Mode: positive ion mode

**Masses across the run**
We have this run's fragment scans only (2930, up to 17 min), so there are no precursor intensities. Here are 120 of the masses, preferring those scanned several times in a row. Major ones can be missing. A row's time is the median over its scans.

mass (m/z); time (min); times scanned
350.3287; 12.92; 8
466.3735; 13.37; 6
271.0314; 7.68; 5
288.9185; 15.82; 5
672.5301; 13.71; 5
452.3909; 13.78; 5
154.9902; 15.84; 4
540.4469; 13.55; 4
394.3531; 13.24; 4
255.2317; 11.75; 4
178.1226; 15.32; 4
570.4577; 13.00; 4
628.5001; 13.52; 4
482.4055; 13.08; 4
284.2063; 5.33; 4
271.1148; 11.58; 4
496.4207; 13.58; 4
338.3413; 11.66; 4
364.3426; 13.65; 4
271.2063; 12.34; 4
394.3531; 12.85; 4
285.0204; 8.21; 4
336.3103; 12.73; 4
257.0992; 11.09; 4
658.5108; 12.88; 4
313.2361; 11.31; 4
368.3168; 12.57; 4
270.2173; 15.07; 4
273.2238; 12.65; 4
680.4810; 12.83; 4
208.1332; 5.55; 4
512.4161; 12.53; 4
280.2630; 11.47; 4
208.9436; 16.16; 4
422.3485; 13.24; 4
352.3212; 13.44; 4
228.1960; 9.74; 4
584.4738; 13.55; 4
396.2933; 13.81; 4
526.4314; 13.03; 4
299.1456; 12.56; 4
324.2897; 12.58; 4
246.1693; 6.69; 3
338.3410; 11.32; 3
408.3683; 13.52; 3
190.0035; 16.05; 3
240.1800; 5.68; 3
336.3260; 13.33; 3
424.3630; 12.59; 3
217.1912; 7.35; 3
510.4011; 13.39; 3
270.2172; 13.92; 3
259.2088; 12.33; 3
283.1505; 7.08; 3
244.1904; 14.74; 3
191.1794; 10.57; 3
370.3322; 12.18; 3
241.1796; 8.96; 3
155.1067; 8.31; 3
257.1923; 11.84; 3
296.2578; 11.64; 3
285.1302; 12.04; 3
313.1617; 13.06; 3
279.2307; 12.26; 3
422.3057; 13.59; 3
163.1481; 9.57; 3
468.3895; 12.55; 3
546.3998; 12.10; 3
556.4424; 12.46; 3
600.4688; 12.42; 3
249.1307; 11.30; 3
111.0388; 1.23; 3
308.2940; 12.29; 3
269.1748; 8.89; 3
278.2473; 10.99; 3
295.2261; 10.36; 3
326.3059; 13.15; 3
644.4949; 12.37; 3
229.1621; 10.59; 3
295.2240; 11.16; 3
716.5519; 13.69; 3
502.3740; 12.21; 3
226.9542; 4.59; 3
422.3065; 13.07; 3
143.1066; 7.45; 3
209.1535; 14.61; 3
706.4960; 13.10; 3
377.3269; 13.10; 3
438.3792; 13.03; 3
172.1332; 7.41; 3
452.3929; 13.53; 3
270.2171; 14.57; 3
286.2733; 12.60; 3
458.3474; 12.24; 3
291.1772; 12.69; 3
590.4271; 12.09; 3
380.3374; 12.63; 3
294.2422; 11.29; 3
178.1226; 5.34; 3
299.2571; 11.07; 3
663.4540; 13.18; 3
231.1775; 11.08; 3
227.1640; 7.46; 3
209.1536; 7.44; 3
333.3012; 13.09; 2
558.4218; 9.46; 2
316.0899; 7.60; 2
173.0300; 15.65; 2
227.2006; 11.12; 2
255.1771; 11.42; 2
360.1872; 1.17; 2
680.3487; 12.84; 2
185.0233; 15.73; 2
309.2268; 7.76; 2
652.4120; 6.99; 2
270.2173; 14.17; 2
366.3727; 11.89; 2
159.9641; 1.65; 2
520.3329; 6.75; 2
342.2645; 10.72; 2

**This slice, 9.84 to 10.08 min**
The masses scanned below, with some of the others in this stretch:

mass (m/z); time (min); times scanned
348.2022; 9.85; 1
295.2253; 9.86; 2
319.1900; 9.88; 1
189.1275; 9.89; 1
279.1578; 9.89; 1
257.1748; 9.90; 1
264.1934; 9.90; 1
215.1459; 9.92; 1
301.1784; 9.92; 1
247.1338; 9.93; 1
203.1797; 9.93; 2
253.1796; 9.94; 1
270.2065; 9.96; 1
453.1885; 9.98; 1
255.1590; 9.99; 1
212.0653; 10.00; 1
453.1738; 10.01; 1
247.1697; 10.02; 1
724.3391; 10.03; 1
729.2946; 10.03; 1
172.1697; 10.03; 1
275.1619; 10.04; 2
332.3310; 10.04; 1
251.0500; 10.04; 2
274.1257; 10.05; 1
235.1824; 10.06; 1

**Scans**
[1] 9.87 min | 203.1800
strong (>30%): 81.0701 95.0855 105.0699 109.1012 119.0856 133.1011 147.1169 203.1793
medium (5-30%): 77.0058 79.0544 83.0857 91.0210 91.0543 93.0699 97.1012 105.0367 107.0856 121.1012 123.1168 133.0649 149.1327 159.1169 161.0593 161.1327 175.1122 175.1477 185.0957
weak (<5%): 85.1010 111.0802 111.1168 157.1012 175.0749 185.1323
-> Assigned product ions: 147.1169 C11H15+, 133.1011 C10H13+, 119.0856 C9H11+, 109.1012 C8H13+, 105.0699 C8H9+, 81.0701 C6H9+. The ion is C15H23+. (p = 1.00)

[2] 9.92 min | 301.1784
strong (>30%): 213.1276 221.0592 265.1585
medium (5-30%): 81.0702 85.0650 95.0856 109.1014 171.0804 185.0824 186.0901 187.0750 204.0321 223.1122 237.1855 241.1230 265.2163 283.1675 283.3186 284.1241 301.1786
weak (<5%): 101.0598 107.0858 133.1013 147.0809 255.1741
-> Tentative composition C19H25O3+.

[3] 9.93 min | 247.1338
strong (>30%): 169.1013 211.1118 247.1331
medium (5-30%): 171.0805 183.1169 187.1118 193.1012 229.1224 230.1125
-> Peaks explained: 229.1224 C15H17O2+, 211.1118 C15H15O+, 183.1169 C14H15+, 169.1013 C13H13+. The ion is C15H19O3+. (p = 1.00)

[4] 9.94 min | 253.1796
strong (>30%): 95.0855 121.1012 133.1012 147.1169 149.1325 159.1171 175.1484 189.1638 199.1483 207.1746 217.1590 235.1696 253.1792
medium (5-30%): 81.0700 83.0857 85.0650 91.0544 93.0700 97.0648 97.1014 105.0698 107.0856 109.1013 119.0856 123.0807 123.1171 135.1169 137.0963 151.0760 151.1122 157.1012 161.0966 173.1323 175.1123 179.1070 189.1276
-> Likely formula C15H24O3 ([M+H]+, ion C15H25O3+). (p = 0.93)

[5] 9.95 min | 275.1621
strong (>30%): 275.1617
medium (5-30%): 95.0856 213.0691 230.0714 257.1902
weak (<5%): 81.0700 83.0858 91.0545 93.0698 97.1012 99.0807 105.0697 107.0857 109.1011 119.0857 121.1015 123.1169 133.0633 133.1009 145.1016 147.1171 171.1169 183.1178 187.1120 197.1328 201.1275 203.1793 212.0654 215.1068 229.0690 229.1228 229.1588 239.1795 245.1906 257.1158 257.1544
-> The ion is C15H24NaO3+. This ion alone may not settle the call.

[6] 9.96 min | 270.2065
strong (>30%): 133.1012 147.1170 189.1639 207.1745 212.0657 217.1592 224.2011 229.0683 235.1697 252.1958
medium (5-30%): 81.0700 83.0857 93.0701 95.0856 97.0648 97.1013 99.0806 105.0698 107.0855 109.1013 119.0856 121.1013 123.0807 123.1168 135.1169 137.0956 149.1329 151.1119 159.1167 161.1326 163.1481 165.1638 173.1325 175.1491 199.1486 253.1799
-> The ion is C15H28NO3+. (p = 1.00)

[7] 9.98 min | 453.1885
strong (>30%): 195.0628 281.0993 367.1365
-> Likely formula C24H30O7 ([M+Na]+, ion C24H30NaO7+). This ion alone may not settle the call. (p = 0.73)

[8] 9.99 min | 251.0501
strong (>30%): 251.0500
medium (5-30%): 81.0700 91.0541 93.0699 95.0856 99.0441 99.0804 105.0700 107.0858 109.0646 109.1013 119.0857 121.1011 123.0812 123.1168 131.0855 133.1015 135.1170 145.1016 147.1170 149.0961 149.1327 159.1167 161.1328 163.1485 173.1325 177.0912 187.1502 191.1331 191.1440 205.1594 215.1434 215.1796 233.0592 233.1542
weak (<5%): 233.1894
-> Tentative composition C14H12NaOS+. This ion alone may not settle the call.

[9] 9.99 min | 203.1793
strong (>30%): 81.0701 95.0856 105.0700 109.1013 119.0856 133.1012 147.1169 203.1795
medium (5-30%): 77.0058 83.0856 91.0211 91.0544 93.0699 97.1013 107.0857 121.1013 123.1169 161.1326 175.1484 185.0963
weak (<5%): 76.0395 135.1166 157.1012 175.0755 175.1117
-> Fragments: 147.1169 C11H15+, 133.1012 C10H13+, 119.0856 C9H11+. The ion is C15H23+. (p = 1.00)

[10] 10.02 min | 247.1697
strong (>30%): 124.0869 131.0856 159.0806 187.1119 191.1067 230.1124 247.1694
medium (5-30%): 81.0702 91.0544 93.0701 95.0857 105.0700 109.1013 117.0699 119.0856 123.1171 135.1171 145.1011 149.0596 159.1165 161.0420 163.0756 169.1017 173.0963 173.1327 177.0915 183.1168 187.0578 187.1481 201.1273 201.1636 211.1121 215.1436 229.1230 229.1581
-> Peaks explained: 191.1067 C12H15O2+, 187.1481 C14H19+, 187.1119 C13H15O+, 159.0806 C11H11O+, 145.1011 C11H13+, 131.0856 C10H11+. The ion is C16H23O2+. (p = 1.00)

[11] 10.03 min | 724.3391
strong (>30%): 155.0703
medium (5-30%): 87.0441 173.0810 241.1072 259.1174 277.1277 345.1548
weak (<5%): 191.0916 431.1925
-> Assigned ions: 259.1174 C12H19O6+, 155.0703 C8H11O3+. Likely formula C32H50O17 ([M+NH4]+, ion C32H54NO17+). (p = 1.00). Class: Carboxylic acids and derivatives.
Structure candidates for C32H50O17 [M+NH4]+, most likely first:
- 0.24 CC(O)CC(=O)OC(C)CC(=O)OC(C)CC(=O)OC(C)CC(=O)OC(C)CC(=O)OC(C)CC(=O)OC(C)CC(=O)OC(C)CC(=O)O (in silico)
- 0.76 something else

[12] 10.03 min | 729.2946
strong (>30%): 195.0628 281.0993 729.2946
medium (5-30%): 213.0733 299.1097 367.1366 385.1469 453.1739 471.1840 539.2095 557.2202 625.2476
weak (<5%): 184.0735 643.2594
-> Comes out with scan 11, and together they fit one molecule, C32H50O17, as [M+NH4]+ there and [M+Na]+ here. The ion is then C32H50NaO17+.
Structure candidates for C32H50O17 [M+Na]+, most likely first:
- 0.23 CC(O)CC(=O)OC(C)CC(=O)OC(C)CC(=O)OC(C)CC(=O)OC(C)CC(=O)OC(C)CC(=O)OC(C)CC(=O)OC(C)CC(=O)O (in silico)
- 0.77 something else

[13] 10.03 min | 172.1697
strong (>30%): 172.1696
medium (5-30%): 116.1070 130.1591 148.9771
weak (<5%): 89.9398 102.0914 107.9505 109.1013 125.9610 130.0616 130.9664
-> Peaks explained: 130.1591 C8H20N+, 116.1070 C6H14NO+, 109.1013 C8H13+, 102.0914 C5H12NO+. Likely formula C10H21NO ([M+H]+, ion C10H22NO+). (p = 0.95). Class: Carboxylic acids and derivatives.
Structure candidates for C10H21NO [M+H]+, most likely first:
- 0.17 N,N-Dibutylacetamide, CCCCN(CCCC)C(C)=O
- 0.83 something else

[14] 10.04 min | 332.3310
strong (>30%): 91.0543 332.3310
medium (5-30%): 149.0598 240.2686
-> The ion is C23H42N+. (p = 1.00) Class: Benzene and substituted derivatives.

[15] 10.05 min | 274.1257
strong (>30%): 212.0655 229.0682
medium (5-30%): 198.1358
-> Tentative composition C16H20NOS+. (p = 0.63)

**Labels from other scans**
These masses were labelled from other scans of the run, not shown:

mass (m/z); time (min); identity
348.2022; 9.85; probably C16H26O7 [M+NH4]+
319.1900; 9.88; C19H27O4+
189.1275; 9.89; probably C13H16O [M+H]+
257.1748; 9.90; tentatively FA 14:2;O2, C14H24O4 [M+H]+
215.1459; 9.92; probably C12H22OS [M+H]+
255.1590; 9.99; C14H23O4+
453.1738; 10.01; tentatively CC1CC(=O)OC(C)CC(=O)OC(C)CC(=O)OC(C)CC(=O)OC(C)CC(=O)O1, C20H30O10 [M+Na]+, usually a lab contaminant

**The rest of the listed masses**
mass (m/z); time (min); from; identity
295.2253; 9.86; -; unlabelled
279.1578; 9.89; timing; probably [M+Na]+ of the molecule that gives 257.1748 (tentatively FA 14:2;O2)
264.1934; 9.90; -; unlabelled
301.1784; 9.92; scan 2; tentatively C19H25O3+
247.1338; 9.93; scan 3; C15H19O3+
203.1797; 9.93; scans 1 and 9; C15H23+
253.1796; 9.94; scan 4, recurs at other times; probably C15H24O3 [M+H]+ (perhaps background, or a peak's tail)
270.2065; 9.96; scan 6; C15H28NO3+
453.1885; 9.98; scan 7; probably C24H30O7 [M+Na]+
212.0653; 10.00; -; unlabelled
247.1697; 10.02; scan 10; C16H23O2+
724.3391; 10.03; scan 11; probably C32H50O17 [M+NH4]+
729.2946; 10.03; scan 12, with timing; probably [M+Na]+ of the molecule that gives 724.3391 (C32H50O17)
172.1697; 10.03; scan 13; probably C10H21NO [M+H]+
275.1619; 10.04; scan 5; probably C15H24NaO3+
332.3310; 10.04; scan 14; C23H42N+
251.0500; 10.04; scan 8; tentatively C14H12NaOS+
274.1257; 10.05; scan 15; tentatively C16H20NOS+
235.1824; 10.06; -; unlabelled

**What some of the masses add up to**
- At 9.90 min, 2 masses probably come from one molecule, tentatively FA 14:2;O2 (C14H24O4): 257.1748 [M+H]+ and 279.1578 [M+Na]+.
- At 10.03 min, 2 masses probably come from one molecule, C32H50O17: 724.3391 [M+NH4]+ and 729.2946 [M+Na]+.